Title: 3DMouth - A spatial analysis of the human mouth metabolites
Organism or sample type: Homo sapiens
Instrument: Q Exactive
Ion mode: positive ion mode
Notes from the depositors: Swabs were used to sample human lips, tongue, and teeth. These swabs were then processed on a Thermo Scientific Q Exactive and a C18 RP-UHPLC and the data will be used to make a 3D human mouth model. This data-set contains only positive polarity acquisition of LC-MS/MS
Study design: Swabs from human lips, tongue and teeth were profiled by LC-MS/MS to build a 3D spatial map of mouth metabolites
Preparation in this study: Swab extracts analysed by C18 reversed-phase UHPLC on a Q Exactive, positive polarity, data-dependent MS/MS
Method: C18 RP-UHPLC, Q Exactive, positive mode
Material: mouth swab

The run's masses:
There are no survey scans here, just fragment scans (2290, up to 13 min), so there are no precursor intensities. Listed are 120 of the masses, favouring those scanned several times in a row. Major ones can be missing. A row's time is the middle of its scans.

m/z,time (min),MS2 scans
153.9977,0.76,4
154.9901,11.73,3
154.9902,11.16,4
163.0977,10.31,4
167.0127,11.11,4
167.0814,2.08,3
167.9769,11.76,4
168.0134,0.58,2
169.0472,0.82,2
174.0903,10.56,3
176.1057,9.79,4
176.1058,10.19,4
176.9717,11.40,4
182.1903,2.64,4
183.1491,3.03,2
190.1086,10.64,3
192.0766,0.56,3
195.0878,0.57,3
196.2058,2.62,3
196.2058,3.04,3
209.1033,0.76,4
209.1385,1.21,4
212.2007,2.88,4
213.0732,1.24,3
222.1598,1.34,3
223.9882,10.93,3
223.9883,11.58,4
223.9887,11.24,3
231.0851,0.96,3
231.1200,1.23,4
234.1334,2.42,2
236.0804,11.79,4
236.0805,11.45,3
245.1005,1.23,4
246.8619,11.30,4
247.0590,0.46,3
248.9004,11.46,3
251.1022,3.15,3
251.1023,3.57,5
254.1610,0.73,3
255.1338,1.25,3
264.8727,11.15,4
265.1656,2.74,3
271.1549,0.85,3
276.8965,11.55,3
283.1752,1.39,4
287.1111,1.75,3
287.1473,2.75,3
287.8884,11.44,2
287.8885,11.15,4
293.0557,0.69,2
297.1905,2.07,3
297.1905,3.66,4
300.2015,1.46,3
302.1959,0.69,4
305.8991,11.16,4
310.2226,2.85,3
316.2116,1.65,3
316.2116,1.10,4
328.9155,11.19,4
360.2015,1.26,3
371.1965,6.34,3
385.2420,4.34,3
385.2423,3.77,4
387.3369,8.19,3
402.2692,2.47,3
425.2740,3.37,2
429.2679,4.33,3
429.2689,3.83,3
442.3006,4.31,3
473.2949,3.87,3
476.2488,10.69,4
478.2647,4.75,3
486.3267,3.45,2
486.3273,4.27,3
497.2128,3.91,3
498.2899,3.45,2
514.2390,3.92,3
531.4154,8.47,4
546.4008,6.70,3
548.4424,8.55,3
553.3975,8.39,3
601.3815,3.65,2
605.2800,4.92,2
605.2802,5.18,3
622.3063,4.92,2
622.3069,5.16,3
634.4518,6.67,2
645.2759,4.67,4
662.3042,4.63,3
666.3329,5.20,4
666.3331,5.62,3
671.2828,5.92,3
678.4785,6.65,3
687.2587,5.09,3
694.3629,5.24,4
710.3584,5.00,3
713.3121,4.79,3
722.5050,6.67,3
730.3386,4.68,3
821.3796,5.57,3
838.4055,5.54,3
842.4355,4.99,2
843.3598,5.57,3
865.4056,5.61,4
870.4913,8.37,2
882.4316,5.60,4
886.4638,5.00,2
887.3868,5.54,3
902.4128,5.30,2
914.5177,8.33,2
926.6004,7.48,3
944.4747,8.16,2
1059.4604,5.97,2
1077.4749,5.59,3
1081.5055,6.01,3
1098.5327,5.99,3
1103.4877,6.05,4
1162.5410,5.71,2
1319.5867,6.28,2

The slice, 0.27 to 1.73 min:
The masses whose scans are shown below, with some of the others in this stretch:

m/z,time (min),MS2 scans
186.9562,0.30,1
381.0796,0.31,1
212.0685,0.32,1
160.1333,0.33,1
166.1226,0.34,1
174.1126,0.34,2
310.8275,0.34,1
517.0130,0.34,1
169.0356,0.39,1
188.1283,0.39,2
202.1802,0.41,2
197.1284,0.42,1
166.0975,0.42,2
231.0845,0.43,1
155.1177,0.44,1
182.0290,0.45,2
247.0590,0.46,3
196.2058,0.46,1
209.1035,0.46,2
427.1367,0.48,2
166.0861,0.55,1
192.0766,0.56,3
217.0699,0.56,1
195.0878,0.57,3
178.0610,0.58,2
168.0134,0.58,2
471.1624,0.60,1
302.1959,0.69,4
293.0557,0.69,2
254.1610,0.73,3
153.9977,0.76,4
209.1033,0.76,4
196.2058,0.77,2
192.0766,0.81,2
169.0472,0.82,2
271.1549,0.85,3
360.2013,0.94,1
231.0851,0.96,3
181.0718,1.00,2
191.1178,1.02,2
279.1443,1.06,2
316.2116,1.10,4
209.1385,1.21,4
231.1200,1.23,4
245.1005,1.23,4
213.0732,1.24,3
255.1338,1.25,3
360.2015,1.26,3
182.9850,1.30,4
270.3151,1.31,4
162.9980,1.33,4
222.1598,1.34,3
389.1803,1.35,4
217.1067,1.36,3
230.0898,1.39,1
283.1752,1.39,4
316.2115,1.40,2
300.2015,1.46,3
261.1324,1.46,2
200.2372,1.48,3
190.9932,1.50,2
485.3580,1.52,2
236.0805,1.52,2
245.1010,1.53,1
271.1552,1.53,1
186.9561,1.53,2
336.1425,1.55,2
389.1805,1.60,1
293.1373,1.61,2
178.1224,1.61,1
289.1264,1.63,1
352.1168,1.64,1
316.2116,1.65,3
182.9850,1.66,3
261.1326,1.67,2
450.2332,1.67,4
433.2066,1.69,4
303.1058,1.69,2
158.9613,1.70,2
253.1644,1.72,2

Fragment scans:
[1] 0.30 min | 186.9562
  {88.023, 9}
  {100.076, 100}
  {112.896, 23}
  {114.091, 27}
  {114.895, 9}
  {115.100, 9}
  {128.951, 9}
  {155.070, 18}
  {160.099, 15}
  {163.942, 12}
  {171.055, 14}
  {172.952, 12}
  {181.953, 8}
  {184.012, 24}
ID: Likely inorganic or metal-containing ion. A better scan would help confirm this. Estimated probability 0.78.

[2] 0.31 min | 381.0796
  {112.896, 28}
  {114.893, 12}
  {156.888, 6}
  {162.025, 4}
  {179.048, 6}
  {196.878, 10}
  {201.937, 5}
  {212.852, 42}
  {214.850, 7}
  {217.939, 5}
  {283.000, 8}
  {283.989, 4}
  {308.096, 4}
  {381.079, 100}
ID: Likely inorganic or metal-containing ion. Estimated probability 0.80.

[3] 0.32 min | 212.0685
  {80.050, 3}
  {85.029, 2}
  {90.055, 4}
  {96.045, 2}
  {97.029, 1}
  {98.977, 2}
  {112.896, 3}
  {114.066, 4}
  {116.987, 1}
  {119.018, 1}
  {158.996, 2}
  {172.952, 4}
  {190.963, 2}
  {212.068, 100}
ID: Tentative composition C8H15KNO3+. Another ion of the same compound would help confirm this.

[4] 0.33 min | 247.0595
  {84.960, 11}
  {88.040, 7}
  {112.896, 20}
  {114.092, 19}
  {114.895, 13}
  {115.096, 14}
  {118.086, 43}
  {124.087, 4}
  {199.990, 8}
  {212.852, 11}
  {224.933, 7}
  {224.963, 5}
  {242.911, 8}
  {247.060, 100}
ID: Low-mass fragments fit 118.086 C5H12NO2+, 88.040 C3H6NO2+.

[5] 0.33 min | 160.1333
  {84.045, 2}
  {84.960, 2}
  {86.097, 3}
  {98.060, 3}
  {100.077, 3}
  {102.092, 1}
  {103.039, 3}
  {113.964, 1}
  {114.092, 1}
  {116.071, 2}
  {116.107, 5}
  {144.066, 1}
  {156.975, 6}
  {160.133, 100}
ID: Ion formula C8H18NO2+; adduct and structure open. Estimated probability 0.99.
Assigned peaks:
84.045 C4H6NO+
86.097 C5H12N+
98.060 C5H8NO+
100.077 C5H10NO+
102.092 C5H12NO+
114.092 C6H12NO+
116.071 C5H10NO2+
116.107 C6H14NO+
160.133 C8H18NO2+ (precursor)

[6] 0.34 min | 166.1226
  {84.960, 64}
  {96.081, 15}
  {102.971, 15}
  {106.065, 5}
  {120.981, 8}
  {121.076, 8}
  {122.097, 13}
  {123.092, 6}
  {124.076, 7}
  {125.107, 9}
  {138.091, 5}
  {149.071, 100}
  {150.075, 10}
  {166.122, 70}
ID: Ion formula C10H16NO+; adduct and structure open. Some main peaks are unassigned, so the spectrum may be mixed.

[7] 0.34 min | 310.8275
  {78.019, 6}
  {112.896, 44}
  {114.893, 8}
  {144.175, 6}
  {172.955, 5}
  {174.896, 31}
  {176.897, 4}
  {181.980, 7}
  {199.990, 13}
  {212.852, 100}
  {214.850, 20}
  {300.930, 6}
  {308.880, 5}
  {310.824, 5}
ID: Likely inorganic or metal-containing ion. A better scan would help confirm this. Estimated probability 0.77.

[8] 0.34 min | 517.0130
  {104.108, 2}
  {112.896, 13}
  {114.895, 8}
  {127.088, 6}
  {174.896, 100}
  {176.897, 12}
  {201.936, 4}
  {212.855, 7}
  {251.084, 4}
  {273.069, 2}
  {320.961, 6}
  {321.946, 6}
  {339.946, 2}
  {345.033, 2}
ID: Likely inorganic or metal-containing ion. Estimated probability 0.80.

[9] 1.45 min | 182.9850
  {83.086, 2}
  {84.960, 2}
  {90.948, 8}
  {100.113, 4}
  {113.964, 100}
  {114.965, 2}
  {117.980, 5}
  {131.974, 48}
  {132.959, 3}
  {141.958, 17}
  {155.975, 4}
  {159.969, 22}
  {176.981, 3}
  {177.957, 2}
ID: Likely inorganic or metal-containing ion. Estimated probability 0.80.

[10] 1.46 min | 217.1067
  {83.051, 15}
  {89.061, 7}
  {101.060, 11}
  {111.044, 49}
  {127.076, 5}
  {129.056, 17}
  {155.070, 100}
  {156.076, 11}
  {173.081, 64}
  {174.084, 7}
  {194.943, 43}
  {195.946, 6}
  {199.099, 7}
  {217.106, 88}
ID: Tentative composition C10H17O5+. Estimated probability 0.86.
Assigned peaks:
83.051 C5H7O+
89.061 C4H9O2+
101.060 C5H9O2+
111.044 C6H7O2+
127.076 C7H11O2+
129.056 C6H9O3+
217.106 C10H17O5+ (precursor)

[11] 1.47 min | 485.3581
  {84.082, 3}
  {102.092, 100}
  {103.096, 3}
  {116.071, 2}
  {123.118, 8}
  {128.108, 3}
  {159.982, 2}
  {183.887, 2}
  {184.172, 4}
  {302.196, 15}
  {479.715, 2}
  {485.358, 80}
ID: [M+H]+ of C26H48N2O6, probably CC1(C)CC(OC(=O)CCC(=O)OC2CC(C)(C)N(CCO)C(C)(C)C2)CC(C)(C)N1CCO. Estimated probability 0.72. Class: Piperidines.
Chance of each structure for C26H48N2O6 [M+H]+:
CC1(C)CC(OC(=O)CCC(=O)OC2CC(C)(C)N(CCO)C(C)(C)C2)CC(C)(C)N1CCO 0.72
CCON1C(C)(C)CC(OC(=O)CCC(=O)OC2CC(C)(C)N(OCC)C(C)(C)C2)CC1(C)C 0.04
none of these 0.24
Assigned peaks:
102.092 C5H12NO+
123.118 C9H15+
302.196 C15H28NO5+ from *OC(=O)CCC(=O)OC1CC(C)(C)N(CCO)C(C)(C)C1
485.358 C26H49N2O6+ (precursor)

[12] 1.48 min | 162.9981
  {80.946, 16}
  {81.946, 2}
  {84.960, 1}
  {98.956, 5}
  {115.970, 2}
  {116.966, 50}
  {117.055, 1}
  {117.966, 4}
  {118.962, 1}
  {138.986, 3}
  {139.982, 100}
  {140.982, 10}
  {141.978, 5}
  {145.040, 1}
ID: Likely inorganic or metal-containing ion. Estimated probability 0.80.

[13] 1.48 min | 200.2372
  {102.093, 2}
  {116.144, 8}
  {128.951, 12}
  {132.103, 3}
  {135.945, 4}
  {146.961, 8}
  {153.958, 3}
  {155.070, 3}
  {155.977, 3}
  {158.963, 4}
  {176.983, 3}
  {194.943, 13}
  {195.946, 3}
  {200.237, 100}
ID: Tentative composition C13H30N+. A better scan would help confirm this.

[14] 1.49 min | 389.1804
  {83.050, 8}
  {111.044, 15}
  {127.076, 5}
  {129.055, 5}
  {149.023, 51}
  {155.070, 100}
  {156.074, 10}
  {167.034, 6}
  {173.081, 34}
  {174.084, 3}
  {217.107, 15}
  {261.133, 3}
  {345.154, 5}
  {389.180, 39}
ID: [M+H]+ of C18H28O9; best candidate, uncertain: 1,4,7,14,17-pentaoxacyclotricosane-8,13,18,23-tetrone, O=C1CCCCC(=O)OCCOC(=O)CCCCC(=O)OCCOCCO1. Estimated probability 0.65.
Chance of each structure for C18H28O9 [M+H]+:
1,4,7,14,17-pentaoxacyclotricosane-8,13,18,23-tetrone, O=C1CCCCC(=O)OCCOC(=O)CCCCC(=O)OCCOCCO1 0.65
none of these 0.35
Assigned peaks:
83.050 C5H7O+
111.044 C6H7O2+
127.076 C7H11O2+
129.055 C6H9O3+
149.023 C8H5O3+
167.034 C8H7O4+
217.107 C10H17O5+
345.154 C16H25O8+
389.180 C18H29O9+ (precursor)

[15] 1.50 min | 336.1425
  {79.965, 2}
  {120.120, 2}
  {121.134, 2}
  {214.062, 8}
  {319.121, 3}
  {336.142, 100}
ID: Tentative composition C16H19N5NaO2+. A better scan would help confirm this. Estimated probability 0.73.
Assigned peaks:
319.121 C16H16N4NaO2+
336.142 C16H19N5NaO2+ (precursor)

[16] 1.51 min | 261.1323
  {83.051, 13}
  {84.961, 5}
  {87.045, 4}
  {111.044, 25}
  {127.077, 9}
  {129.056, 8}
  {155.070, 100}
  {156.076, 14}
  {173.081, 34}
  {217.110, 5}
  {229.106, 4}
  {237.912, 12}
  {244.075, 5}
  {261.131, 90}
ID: Likely magnesium adduct ion: MgC12H19N3O2+. Estimated probability 0.65.

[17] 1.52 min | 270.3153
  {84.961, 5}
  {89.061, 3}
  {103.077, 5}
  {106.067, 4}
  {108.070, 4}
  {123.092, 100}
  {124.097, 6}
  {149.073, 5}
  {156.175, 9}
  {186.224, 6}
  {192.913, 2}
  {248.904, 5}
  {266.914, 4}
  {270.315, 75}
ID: Tentative composition C18H40N+. A better scan would help confirm this. Some main peaks are unassigned, so the spectrum may be mixed.

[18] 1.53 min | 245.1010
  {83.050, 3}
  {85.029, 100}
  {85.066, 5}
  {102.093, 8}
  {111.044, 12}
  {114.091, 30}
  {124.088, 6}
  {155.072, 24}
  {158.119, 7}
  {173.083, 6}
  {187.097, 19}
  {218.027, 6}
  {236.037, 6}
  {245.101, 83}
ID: Tentative composition C10H14N4NaO2+. A better scan would help confirm this. Estimated probability 0.80.
Assigned peaks:
85.029 C4H5O2+
85.066 C5H9O+
102.093 C5H12NO+
111.044 C6H7O2+
114.091 C6H12NO+
245.101 C10H14N4NaO2+ (precursor)

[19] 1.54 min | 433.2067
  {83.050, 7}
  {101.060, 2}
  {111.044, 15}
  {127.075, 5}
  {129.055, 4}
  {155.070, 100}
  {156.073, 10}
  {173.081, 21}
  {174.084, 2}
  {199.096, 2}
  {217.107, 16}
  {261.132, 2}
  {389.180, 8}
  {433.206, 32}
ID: [M+H]+ of C20H32O10; best candidate, uncertain: 1,4,7,14,17,20-hexaoxacyclohexacosane-8,13,21,26-tetrone, O=C1CCCCC(=O)OCCOCCOC(=O)CCCCC(=O)OCCOCCO1. Estimated probability 0.67. Class: Carboxylic acids and derivatives.
Chance of each structure for C20H32O10 [M+H]+:
1,4,7,14,17,20-hexaoxacyclohexacosane-8,13,21,26-tetrone, O=C1CCCCC(=O)OCCOCCOC(=O)CCCCC(=O)OCCOCCO1 0.67
none of these 0.33
Assigned peaks:
83.050 C5H7O+
111.044 C6H7O2+
127.075 C7H11O2+
129.055 C6H9O3+
217.107 C10H17O5+
389.180 C18H29O9+
433.206 C20H33O10+ (precursor)

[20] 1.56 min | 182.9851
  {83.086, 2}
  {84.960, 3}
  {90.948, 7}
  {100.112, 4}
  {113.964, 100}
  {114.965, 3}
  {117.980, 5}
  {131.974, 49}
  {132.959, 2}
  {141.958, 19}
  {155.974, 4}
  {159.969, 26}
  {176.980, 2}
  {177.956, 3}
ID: Likely inorganic or metal-containing ion. Estimated probability 0.80.

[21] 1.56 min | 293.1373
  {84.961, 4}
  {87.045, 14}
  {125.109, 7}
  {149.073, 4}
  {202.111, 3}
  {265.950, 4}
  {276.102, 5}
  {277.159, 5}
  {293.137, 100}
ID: Tentative composition C15H18N4NaO+. Another ion of the same compound would help confirm this.

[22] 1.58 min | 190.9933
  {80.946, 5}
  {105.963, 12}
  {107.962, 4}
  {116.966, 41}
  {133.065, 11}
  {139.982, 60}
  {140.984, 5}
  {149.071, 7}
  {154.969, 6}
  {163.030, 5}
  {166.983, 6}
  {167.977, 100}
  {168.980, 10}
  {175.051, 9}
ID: Likely inorganic or metal-containing ion. Estimated probability 0.80.

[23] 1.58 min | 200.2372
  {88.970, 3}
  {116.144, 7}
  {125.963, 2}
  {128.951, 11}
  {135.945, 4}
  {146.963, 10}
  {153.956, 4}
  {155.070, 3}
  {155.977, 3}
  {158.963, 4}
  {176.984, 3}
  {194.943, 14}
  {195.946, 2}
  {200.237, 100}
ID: Likely inorganic or metal-containing ion. Estimated probability 0.80.

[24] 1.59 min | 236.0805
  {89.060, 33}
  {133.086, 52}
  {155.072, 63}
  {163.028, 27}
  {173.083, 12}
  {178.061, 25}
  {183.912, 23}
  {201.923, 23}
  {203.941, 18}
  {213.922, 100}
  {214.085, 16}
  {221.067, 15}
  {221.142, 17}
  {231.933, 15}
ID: Low-mass fragments fit 89.060 C4H9O2+. Possible markers: 89.060 (polyethylene glycol unit).

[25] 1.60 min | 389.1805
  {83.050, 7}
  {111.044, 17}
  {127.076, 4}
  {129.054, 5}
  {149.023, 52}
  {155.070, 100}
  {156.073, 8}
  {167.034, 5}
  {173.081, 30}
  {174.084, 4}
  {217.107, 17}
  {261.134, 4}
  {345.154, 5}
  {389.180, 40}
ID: [M+H]+ of C18H28O9; best candidate, uncertain: 1,4,7,14,17-pentaoxacyclotricosane-8,13,18,23-tetrone, O=C1CCCCC(=O)OCCOC(=O)CCCCC(=O)OCCOCCO1. Estimated probability 0.65.
Chance of each structure for C18H28O9 [M+H]+:
1,4,7,14,17-pentaoxacyclotricosane-8,13,18,23-tetrone, O=C1CCCCC(=O)OCCOC(=O)CCCCC(=O)OCCOCCO1 0.65
none of these 0.35
Assigned peaks:
83.050 C5H7O+
111.044 C6H7O2+
127.076 C7H11O2+
129.054 C6H9O3+
149.023 C8H5O3+
167.034 C8H7O4+
217.107 C10H17O5+
261.134 C12H21O6+
345.154 C16H25O8+
389.180 C18H29O9+ (precursor)

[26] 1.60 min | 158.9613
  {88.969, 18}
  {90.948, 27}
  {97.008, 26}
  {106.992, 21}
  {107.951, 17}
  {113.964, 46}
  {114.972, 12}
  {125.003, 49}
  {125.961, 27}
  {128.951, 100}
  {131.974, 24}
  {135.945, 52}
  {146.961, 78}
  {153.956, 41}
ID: Likely salt cluster ion. Estimated probability 0.80.

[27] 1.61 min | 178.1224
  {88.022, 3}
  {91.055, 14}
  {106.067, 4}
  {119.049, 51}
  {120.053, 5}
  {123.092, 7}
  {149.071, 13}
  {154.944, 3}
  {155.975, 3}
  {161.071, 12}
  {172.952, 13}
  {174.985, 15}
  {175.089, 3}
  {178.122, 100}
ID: Ion formula C11H16NO+; adduct and structure open.

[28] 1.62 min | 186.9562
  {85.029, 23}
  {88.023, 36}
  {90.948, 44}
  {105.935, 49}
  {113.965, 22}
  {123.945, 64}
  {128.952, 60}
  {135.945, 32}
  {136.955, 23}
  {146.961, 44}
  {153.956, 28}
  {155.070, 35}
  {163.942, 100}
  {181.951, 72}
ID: Likely inorganic or metal-containing ion. Estimated probability 0.80.

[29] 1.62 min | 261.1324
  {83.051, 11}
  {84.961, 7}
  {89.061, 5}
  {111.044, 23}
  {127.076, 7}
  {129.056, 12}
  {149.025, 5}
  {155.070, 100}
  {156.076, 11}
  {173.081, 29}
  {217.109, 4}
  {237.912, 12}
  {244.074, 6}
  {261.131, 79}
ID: Likely magnesium adduct ion: MgC12H19N3O2+. Estimated probability 0.65.

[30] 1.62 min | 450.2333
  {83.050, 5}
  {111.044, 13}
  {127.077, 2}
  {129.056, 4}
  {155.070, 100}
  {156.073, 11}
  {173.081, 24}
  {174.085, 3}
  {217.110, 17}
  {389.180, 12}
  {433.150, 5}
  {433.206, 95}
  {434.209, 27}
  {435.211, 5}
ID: [M+NH4]+ of C20H32O10, probably 1,4,7,14,17,20-hexaoxacyclohexacosane-8,13,21,26-tetrone, O=C1CCCCC(=O)OCCOCCOC(=O)CCCCC(=O)OCCOCCO1. Estimated probability 0.74. Class: Carboxylic acids and derivatives.
Chance of each structure for C20H32O10 [M+NH4]+:
1,4,7,14,17,20-hexaoxacyclohexacosane-8,13,21,26-tetrone, O=C1CCCCC(=O)OCCOCCOC(=O)CCCCC(=O)OCCOCCO1 0.74
none of these 0.26
Assigned peaks:
83.050 C5H7O+
111.044 C6H7O2+
389.180 C18H29O9+
433.206 C20H33O10+

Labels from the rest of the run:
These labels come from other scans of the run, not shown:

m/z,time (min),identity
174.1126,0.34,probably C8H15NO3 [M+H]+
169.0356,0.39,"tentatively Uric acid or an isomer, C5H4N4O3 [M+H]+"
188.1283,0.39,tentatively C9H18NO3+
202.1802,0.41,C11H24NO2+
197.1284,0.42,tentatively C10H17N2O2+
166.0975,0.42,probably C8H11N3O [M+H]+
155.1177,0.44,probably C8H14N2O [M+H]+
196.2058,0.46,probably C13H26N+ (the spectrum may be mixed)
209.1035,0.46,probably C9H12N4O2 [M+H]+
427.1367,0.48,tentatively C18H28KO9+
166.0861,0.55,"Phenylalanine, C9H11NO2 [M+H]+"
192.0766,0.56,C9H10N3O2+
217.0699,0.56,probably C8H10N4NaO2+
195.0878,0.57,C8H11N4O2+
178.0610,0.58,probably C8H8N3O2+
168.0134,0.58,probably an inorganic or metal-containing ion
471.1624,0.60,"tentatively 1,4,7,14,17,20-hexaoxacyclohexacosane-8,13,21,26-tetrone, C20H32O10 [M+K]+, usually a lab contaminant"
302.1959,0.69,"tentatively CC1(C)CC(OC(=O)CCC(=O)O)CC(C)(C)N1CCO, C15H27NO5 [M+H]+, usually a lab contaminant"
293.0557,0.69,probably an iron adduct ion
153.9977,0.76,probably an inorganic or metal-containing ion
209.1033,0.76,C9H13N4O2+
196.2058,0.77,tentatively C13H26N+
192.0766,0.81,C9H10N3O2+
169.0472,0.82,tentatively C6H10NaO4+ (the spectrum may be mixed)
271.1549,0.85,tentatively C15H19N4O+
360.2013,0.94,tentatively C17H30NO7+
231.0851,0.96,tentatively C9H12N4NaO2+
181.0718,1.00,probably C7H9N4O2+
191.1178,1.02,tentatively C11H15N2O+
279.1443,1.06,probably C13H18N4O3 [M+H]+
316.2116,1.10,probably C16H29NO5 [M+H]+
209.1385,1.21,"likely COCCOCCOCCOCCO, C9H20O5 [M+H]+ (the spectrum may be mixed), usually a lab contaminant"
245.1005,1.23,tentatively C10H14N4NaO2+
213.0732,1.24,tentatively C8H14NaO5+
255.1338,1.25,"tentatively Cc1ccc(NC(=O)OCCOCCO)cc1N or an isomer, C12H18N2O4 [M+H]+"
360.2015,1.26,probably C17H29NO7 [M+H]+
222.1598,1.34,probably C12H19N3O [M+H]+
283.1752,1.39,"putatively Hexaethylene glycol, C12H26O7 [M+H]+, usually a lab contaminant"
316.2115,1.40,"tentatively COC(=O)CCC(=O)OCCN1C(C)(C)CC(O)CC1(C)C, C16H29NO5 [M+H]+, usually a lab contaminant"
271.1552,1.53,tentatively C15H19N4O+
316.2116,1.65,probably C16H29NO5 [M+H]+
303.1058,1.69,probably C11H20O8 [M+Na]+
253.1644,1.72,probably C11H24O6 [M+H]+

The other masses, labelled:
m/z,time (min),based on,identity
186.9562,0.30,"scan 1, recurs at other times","probably an inorganic or metal-containing ion (perhaps background, or a peak's tail)"
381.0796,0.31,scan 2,probably an inorganic or metal-containing ion
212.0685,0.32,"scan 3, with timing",probably [M+K]+ of the molecule that gives 174.1126 (C8H15NO3)
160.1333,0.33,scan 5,C8H18NO2+
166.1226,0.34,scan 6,probably C10H16NO+ (the spectrum may be mixed)
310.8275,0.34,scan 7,probably an inorganic or metal-containing ion
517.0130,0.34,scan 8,probably an inorganic or metal-containing ion
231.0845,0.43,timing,probably [M+Na]+ of the molecule that gives 209.1035 (C9H12N4O2)
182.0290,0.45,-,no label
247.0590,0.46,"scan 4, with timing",probably [M+K]+ of the molecule that gives 209.1035 (C9H12N4O2)
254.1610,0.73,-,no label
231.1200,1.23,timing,"probably [M+Na]+ of the molecule that gives 209.1385 (likely COCCOCCOCCOCCO), usually a lab contaminant"
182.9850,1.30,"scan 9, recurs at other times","probably an inorganic or metal-containing ion (perhaps background, or a peak's tail)"
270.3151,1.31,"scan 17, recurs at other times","tentatively C18H40N+ (the spectrum may be mixed) (perhaps background, or a peak's tail)"
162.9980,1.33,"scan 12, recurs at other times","probably an inorganic or metal-containing ion (perhaps background, or a peak's tail)"
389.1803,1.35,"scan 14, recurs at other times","tentatively 1,4,7,14,17-pentaoxacyclotricosane-8,13,18,23-tetrone, C18H28O9 [M+H]+, usually a lab contaminant (perhaps background, or a peak's tail)"
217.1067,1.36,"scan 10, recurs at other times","tentatively C10H17O5+ (perhaps background, or a peak's tail)"
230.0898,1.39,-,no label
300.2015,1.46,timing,"probably [M+NH4]+ of the molecule that gives 283.1752 (putatively Hexaethylene glycol), usually a lab contaminant"
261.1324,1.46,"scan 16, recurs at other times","probably a magnesium adduct ion (perhaps background, or a peak's tail)"
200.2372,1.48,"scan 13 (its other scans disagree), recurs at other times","tentatively C13H30N+ (perhaps background, or a peak's tail)"
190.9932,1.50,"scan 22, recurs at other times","probably an inorganic or metal-containing ion (perhaps background, or a peak's tail)"
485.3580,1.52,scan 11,"likely CC1(C)CC(OC(=O)CCC(=O)OC2CC(C)(C)N(CCO)C(C)(C)C2)CC(C)(C)N1CCO, C26H48N2O6 [M+H]+, usually a lab contaminant"
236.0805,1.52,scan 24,no label
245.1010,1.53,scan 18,tentatively C10H14N4NaO2+
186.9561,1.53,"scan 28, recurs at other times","probably an inorganic or metal-containing ion (perhaps background, or a peak's tail)"
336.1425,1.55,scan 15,tentatively C16H19N5NaO2+
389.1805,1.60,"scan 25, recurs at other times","tentatively 1,4,7,14,17-pentaoxacyclotricosane-8,13,18,23-tetrone, C18H28O9 [M+H]+, usually a lab contaminant (perhaps background, or a peak's tail)"
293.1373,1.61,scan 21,tentatively C15H18N4NaO+
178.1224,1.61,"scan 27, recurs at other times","probably C11H16NO+ (perhaps background, or a peak's tail)"
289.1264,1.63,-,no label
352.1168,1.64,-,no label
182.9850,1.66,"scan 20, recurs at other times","probably an inorganic or metal-containing ion (perhaps background, or a peak's tail)"
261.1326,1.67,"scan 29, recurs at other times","probably a magnesium adduct ion (perhaps background, or a peak's tail)"
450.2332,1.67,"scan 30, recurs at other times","likely 1,4,7,14,17,20-hexaoxacyclohexacosane-8,13,21,26-tetrone, C20H32O10 [M+NH4]+, usually a lab contaminant (perhaps background, or a peak's tail)"
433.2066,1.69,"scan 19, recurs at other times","tentatively 1,4,7,14,17,20-hexaoxacyclohexacosane-8,13,21,26-tetrone, C20H32O10 [M+H]+, usually a lab contaminant (perhaps background, or a peak's tail)"
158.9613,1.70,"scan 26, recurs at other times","probably a salt cluster ion (perhaps background, or a peak's tail)"

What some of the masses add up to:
- At 0.34 min, 2 masses probably come from one molecule, C8H15NO3: 174.1126 [M+H]+ and 212.0685 [M+K]+.
- At 0.46 min, 3 masses probably come from one molecule, C9H12N4O2: 209.1035 [M+H]+, 231.0845 [M+Na]+ and 247.0590 [M+K]+.
- At 1.21 min, 2 masses probably come from one molecule, likely COCCOCCOCCOCCO (C9H20O5), usually a lab contaminant: 209.1385 [M+H]+ and 231.1200 [M+Na]+.
- At 1.39 min, 2 masses probably come from one molecule, putatively Hexaethylene glycol (C12H26O7), usually a lab contaminant: 283.1752 [M+H]+ and 300.2015 [M+NH4]+.